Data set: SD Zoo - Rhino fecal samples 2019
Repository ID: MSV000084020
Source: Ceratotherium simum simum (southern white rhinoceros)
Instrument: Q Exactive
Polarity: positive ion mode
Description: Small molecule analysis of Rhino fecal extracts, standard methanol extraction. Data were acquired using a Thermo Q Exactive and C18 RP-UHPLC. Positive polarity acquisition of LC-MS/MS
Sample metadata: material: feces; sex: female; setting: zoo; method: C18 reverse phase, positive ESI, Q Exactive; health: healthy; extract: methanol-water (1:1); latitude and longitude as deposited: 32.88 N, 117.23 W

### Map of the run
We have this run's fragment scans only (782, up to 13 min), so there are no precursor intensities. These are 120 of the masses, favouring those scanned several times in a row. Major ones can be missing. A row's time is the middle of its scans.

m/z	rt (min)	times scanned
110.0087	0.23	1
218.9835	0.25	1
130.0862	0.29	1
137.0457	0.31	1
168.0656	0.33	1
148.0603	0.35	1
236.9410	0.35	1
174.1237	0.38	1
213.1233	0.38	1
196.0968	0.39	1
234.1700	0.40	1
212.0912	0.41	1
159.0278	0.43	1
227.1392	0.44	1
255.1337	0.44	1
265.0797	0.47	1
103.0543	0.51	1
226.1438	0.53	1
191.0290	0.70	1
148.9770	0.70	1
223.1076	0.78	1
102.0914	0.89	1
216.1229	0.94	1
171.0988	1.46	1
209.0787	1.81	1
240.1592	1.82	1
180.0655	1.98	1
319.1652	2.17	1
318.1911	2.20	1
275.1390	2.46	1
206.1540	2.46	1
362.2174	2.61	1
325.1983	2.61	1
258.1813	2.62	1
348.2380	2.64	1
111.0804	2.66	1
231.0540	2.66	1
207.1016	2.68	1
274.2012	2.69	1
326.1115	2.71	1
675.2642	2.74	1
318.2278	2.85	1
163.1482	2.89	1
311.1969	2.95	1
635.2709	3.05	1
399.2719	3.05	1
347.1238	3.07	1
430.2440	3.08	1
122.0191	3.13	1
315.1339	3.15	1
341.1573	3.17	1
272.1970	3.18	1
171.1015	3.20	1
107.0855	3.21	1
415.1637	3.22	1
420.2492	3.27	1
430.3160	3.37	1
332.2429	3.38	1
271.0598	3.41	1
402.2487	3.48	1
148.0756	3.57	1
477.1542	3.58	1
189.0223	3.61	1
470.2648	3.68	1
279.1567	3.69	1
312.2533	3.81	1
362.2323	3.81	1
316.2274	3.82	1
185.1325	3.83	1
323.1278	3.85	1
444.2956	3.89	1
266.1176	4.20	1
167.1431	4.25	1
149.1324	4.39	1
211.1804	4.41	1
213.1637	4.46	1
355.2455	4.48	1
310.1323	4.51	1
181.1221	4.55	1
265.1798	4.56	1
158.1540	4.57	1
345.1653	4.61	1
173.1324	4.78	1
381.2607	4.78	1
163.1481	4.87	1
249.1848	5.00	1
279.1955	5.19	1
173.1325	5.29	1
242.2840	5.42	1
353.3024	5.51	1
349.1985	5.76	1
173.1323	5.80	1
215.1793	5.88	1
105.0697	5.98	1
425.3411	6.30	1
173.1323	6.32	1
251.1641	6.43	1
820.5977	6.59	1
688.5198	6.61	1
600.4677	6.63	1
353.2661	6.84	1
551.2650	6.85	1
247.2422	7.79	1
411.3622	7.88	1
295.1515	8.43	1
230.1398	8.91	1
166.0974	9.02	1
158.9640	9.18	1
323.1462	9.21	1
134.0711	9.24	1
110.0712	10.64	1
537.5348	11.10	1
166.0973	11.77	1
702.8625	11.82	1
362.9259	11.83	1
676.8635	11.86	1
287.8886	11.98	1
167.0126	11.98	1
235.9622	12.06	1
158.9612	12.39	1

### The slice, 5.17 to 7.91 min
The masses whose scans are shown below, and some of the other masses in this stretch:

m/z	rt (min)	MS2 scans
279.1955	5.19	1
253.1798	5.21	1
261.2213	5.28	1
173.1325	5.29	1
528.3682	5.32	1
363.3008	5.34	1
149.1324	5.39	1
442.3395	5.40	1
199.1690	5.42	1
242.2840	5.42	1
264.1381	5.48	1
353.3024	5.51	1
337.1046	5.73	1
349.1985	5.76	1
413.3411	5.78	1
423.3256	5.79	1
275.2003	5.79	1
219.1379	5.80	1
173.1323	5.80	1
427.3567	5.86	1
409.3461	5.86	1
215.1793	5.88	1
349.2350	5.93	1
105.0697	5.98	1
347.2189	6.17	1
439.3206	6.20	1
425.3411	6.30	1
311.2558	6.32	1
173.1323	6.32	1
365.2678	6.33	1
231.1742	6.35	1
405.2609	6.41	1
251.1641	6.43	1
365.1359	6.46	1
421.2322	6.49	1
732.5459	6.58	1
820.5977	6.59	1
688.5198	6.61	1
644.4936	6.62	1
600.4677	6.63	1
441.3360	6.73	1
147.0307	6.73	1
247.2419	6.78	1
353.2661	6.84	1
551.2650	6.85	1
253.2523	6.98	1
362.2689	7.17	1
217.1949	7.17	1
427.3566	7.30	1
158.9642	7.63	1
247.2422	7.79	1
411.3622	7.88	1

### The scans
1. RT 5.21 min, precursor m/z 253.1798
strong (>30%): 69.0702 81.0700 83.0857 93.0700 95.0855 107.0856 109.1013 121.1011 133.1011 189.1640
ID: The ion is C15H25O3+. (p = 1.00).
Annotated peaks: m/z 69.0702 C5H9+; m/z 81.0700 C6H9+; m/z 83.0857 C6H11+; m/z 93.0700 C7H9+; m/z 95.0855 C7H11+; m/z 107.0856 C8H11+; m/z 109.1013 C8H13+; m/z 121.1011 C9H13+; m/z 133.1011 C10H13+; m/z 189.1640 C14H21+ (loss of CH2O2 + H2O)

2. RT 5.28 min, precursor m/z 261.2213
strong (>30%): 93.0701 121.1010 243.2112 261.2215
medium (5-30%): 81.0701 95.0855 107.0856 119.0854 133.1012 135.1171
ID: The ion is C18H29O+. (p = 1.00).
Annotated peaks: m/z 81.0701 C6H9+; m/z 93.0701 C7H9+; m/z 95.0855 C7H11+; m/z 107.0856 C8H11+; m/z 119.0854 C9H11+; m/z 121.1010 C9H13+; m/z 133.1012 C10H13+; m/z 135.1171 C10H15+; m/z 243.2112 C18H27+ (loss of H2O); m/z 261.2215 C18H29O+ precursor

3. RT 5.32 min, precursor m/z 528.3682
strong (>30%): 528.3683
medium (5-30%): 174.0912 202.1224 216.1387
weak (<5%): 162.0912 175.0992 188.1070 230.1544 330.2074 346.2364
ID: Tentative composition C32H50NO5+. (p = 0.78).
Annotated peaks: m/z 162.0912 C10H12NO+; m/z 174.0912 C11H12NO+; m/z 175.0992 C11H13NO+•; m/z 188.1070 C12H14NO+; m/z 202.1224 C13H16NO+; m/z 216.1387 C14H18NO+; m/z 230.1544 C15H20NO+; m/z 330.2074 C20H28NO3+; m/z 528.3683 C32H50NO5+ precursor

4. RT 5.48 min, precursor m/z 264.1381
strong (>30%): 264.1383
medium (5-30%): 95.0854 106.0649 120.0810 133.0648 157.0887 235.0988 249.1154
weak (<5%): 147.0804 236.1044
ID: The ion is C18H18NO+. (p = 0.98).
Annotated peaks: m/z 95.0854 C7H11+; m/z 106.0649 C7H8N+; m/z 120.0810 C8H10N+; m/z 133.0648 C9H9O+; m/z 147.0804 C10H11O+; m/z 157.0887 C11H11N+•; m/z 235.0988 C16H13NO+•; m/z 249.1154 C17H15NO+•; m/z 264.1383 C18H18NO+ precursor

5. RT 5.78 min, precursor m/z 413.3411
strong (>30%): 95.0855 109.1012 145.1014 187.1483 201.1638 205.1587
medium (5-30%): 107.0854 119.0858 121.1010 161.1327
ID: Tentative composition C28H45O2+. (p = 0.76).
Annotated peaks: m/z 95.0855 C7H11+; m/z 107.0854 C8H11+; m/z 109.1012 C8H13+; m/z 119.0858 C9H11+; m/z 121.1010 C9H13+; m/z 145.1014 C11H13+; m/z 161.1327 C12H17+; m/z 187.1483 C14H19+; m/z 201.1638 C15H21+; m/z 205.1587 C14H21O+

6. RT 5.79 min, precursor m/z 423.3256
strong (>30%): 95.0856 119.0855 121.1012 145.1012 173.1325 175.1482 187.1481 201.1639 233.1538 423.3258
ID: The ion is C29H43O2+. (p = 1.00).
Annotated peaks: m/z 95.0856 C7H11+; m/z 119.0855 C9H11+; m/z 121.1012 C9H13+; m/z 145.1012 C11H13+; m/z 173.1325 C13H17+; m/z 175.1482 C13H19+; m/z 187.1481 C14H19+; m/z 201.1639 C15H21+; m/z 233.1538 C15H21O2+; m/z 423.3258 C29H43O2+ precursor

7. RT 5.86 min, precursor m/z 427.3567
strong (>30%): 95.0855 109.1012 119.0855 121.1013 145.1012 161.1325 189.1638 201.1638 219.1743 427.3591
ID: The ion is C29H47O2+. (p = 1.00).
Annotated peaks: m/z 95.0855 C7H11+; m/z 109.1012 C8H13+; m/z 119.0855 C9H11+; m/z 121.1013 C9H13+; m/z 145.1012 C11H13+; m/z 161.1325 C12H17+; m/z 189.1638 C14H21+; m/z 201.1638 C15H21+; m/z 219.1743 C15H23O+; m/z 427.3591 C29H47O2+ precursor

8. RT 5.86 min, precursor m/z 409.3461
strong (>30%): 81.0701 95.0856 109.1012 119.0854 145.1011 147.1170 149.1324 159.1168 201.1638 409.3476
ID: The ion is C29H45O+. (p = 1.00).
Annotated peaks: m/z 81.0701 C6H9+; m/z 95.0856 C7H11+; m/z 109.1012 C8H13+; m/z 119.0854 C9H11+; m/z 145.1011 C11H13+; m/z 147.1170 C11H15+; m/z 149.1324 C11H17+; m/z 159.1168 C12H15+; m/z 201.1638 C15H21+; m/z 409.3476 C29H45O+ precursor

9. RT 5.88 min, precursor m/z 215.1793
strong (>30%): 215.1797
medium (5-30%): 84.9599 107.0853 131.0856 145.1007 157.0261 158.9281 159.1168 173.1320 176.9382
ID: The ion is C16H23+. (p = 0.99).
Annotated peaks: m/z 107.0853 C8H11+; m/z 131.0856 C10H11+ (loss of C6H12); m/z 145.1007 C11H13+ (loss of C5H10); m/z 159.1168 C12H15+ (loss of C4H8); m/z 173.1320 C13H17+ (loss of C3H6); m/z 215.1797 C16H23+ precursor

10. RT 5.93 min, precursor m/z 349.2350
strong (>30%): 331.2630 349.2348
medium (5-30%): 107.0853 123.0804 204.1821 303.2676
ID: By mass alone: 123.0804 C8H11O+, 107.0853 C8H11+.

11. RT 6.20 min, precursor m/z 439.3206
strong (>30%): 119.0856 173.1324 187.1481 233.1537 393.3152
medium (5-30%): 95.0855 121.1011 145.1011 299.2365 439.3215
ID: The ion is C29H43O3+. (p = 1.00).
Annotated peaks: m/z 95.0855 C7H11+; m/z 119.0856 C9H11+; m/z 121.1011 C9H13+; m/z 145.1011 C11H13+; m/z 173.1324 C13H17+; m/z 187.1481 C14H19+; m/z 233.1537 C15H21O2+; m/z 299.2365 C21H31O+; m/z 393.3152 C28H41O+ (loss of CH2O2); m/z 439.3215 C29H43O3+ precursor

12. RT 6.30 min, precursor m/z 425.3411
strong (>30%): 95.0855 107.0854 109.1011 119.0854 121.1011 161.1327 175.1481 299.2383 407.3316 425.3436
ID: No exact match. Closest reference: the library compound, CC(=CCCC(C)C1CCC2(C)C3=CCC4C(C)(C)C(=O)CCC4(C)C3CCC12C)C(=O)O ([M+H]+ 455.3520), shifted by -30.0106 (-CH2O). Likely C29H44O2, observed as [M+H]+. The formula is firmer than the structure.
Annotated peaks: m/z 95.0855 C7H11+; m/z 107.0854 C8H11+; m/z 109.1011 C8H13+; m/z 119.0854 C9H11+; m/z 121.1011 C9H13+; m/z 161.1327 C12H17+; m/z 175.1481 C13H19+; m/z 407.3316 C29H43O+ (loss of H2O); m/z 425.3436 C29H45O2+ precursor

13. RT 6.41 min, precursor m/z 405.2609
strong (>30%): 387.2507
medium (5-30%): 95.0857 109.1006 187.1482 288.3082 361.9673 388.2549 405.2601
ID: C22H38NaO5+; most likely C22H38O5 as [M+Na]+. No structure assigned. (p = 0.95). Likely class: Fatty Acyls.
Possible structures for C22H38O5 [M+Na]+ (probability): 7% CCCCCCC=CC1C(CC=CCCC(O)(O)C(=O)O)CCC1COC; 4% 15(R)-15-methyl Prostaglandin F2-alpha methyl ester, CCCCCC(C)(O)C=CC1C(O)CC(O)C1CC=CCCCC(=O)OC; 4% CCCC(C)(C)CCC=CC1CCC(=O)C1CCCCCC(O)(O)C(=O)O; 3% 16,16-dimethyl Prostaglandin E1, CCCCC(C)(C)C(O)C=CC1C(O)CC(=O)C1CCCCCCC(=O)O; 82% other
Annotated peaks: m/z 95.0857 C7H11+; m/z 109.1006 C8H13+; m/z 187.1482 C14H19+; m/z 387.2507 C22H36NaO4+ (loss of H2O); m/z 405.2601 C22H38NaO5+ precursor

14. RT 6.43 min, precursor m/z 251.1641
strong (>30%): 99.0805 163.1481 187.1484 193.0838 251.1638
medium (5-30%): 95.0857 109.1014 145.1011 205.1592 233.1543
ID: C15H23O3+; most likely C15H22O3 as [M+H]+. No structure assigned. (p = 0.89).
Annotated peaks: m/z 95.0857 C7H11+; m/z 99.0805 C6H11O+; m/z 109.1014 C8H13+; m/z 145.1011 C11H13+; m/z 163.1481 C12H19+ (loss of C3H4O3); m/z 187.1484 C14H19+ (loss of CH2O2 + H2O); m/z 205.1592 C14H21O+ (loss of CH2O2); m/z 233.1543 C15H21O2+ (loss of H2O); m/z 251.1638 C15H23O3+ precursor

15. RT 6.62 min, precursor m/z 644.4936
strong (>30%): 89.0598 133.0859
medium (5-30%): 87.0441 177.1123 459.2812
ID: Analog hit: Polidocanol | CCCCCCCCCCCCOCCOCCOCCOCCOCCOCCOCCOCCOCCO | [M+NH4]+ | delta +44.0262 | +C2H4O. Formula C32H66O11, [M+NH4]+. The link is tentative.
Annotated peaks: m/z 87.0441 C4H7O2+; m/z 89.0598 C4H9O2+; m/z 133.0859 C6H13O3+; m/z 177.1123 C8H17O4+; m/z 459.2812 C20H43O11+

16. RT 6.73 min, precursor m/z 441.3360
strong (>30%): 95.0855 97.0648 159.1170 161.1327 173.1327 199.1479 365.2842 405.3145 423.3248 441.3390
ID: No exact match. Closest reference: Asiatic Acid, CC1CCC2(C(=O)O)CCC3(C)C(=CCC4C5(C)CC(O)C(O)C(C)(CO)C5CCC43C)C2C1C ([M+H-H2O]+ 471.3469), shifted by -30.0106 (-CH2O). That gives C29H45O3+. The link is tentative.
Annotated peaks: m/z 95.0855 C7H11+; m/z 159.1170 C12H15+; m/z 161.1327 C12H17+; m/z 173.1327 C13H17+; m/z 199.1479 C15H19+; m/z 405.3145 C29H41O+ (loss of 2 H2O); m/z 423.3248 C29H43O2+ (loss of H2O); m/z 441.3390 C29H45O3+ precursor

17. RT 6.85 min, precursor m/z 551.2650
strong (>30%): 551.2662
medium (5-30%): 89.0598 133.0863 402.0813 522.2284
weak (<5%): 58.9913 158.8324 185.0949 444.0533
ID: By mass alone: 133.0863 C6H13O3+, 89.0598 C4H9O2+.

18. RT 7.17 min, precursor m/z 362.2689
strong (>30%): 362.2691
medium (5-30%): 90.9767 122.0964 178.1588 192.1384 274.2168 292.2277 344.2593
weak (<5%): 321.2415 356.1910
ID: The ion is C22H36NO3+. (p = 0.98).
Possible structures for C22H35NO3 [M+H]+ (probability): 18% Dapholdhamine B, CC(C)C1CCC2(C)C3CC4C5CCCC4(O)C2(CCC(=O)O)C1N5C3; 8% CC(C)C1CCC2(C)C3CC4C5CCCC4(O)N(C3)C1C52CCC(=O)O; 5% CC(C)C1CCC2(C)C3CCC45C(O)CCC4C2(CCC(=O)O)C1N5C3; 69% other
Annotated peaks: m/z 122.0964 C8H12N+; m/z 178.1588 C12H20N+; m/z 192.1384 C12H18NO+; m/z 274.2168 C18H28NO+ (loss of C4H8O2); m/z 292.2277 C18H30NO2+ (loss of C4H6O); m/z 321.2415 C20H33O3+ (loss of C2H3N); m/z 344.2593 C22H34NO2+ (loss of H2O); m/z 362.2691 C22H36NO3+ precursor

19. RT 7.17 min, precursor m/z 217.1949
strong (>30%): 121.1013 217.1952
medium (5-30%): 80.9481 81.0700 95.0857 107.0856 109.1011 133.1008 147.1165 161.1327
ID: The ion is C16H25+. (p = 1.00).
Annotated peaks: m/z 81.0700 C6H9+; m/z 95.0857 C7H11+; m/z 107.0856 C8H11+; m/z 109.1011 C8H13+; m/z 121.1013 C9H13+ (loss of C7H12); m/z 133.1008 C10H13+ (loss of C6H12); m/z 147.1165 C11H15+ (loss of C5H10); m/z 161.1327 C12H17+ (loss of C4H8); m/z 217.1952 C16H25+ precursor

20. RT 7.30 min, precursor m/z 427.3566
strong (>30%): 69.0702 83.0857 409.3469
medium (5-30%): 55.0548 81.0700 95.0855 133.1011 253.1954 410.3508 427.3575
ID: The ion is C29H47O2+. (p = 1.00).
Annotated peaks: m/z 55.0548 C4H7+; m/z 69.0702 C5H9+; m/z 81.0700 C6H9+; m/z 83.0857 C6H11+; m/z 95.0855 C7H11+; m/z 133.1011 C10H13+; m/z 253.1954 C19H25+; m/z 409.3469 C29H45O+ (loss of H2O); m/z 427.3575 C29H47O2+ precursor

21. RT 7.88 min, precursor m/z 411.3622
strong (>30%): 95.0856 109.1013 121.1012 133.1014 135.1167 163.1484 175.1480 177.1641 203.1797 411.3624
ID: The ion is C29H47O+. (p = 1.00).
Annotated peaks: m/z 95.0856 C7H11+; m/z 109.1013 C8H13+; m/z 121.1012 C9H13+; m/z 133.1014 C10H13+; m/z 135.1167 C10H15+; m/z 163.1484 C12H19+; m/z 175.1480 C13H19+; m/z 177.1641 C13H21+; m/z 203.1797 C15H23+; m/z 411.3624 C29H47O+ precursor

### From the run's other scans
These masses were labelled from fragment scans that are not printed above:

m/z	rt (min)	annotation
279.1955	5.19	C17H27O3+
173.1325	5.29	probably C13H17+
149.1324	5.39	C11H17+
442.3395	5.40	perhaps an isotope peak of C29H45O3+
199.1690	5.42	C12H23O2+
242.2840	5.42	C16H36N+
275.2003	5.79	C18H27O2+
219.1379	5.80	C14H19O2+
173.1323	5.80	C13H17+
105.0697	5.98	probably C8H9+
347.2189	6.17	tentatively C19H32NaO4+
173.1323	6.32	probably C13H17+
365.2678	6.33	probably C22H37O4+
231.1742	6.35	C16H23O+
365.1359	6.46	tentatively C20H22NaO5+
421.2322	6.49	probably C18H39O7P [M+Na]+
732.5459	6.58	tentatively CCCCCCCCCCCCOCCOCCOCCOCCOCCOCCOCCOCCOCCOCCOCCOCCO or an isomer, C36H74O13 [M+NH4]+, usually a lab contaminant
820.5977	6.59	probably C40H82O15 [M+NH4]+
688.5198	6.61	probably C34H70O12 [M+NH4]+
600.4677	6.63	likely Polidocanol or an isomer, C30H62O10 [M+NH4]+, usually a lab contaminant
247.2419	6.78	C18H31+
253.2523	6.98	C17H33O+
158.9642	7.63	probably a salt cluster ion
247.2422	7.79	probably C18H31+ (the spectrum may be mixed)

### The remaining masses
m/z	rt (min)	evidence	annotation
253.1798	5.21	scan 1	C15H25O3+
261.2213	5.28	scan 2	C18H29O+
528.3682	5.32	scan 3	tentatively C32H50NO5+
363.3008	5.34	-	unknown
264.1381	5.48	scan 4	C18H18NO+
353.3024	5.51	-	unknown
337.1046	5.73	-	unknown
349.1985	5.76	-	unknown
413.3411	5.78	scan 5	tentatively C28H45O2+
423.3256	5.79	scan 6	C29H43O2+
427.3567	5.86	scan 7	C29H47O2+
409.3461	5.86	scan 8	C29H45O+
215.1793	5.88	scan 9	C16H23+
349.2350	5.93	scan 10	unknown
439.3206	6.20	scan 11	C29H43O3+
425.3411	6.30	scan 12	probably C29H44O2 [M+H]+
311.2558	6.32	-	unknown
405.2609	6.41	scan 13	probably C22H38O5 [M+Na]+
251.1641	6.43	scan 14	probably C15H22O3 [M+H]+
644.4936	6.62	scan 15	probably C32H66O11 [M+NH4]+
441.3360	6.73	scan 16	C29H45O3+
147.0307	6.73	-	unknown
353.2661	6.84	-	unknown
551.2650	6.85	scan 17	unknown
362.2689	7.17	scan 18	C22H36NO3+
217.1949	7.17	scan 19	C16H25+
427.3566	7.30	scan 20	C29H47O2+
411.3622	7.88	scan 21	C29H47O+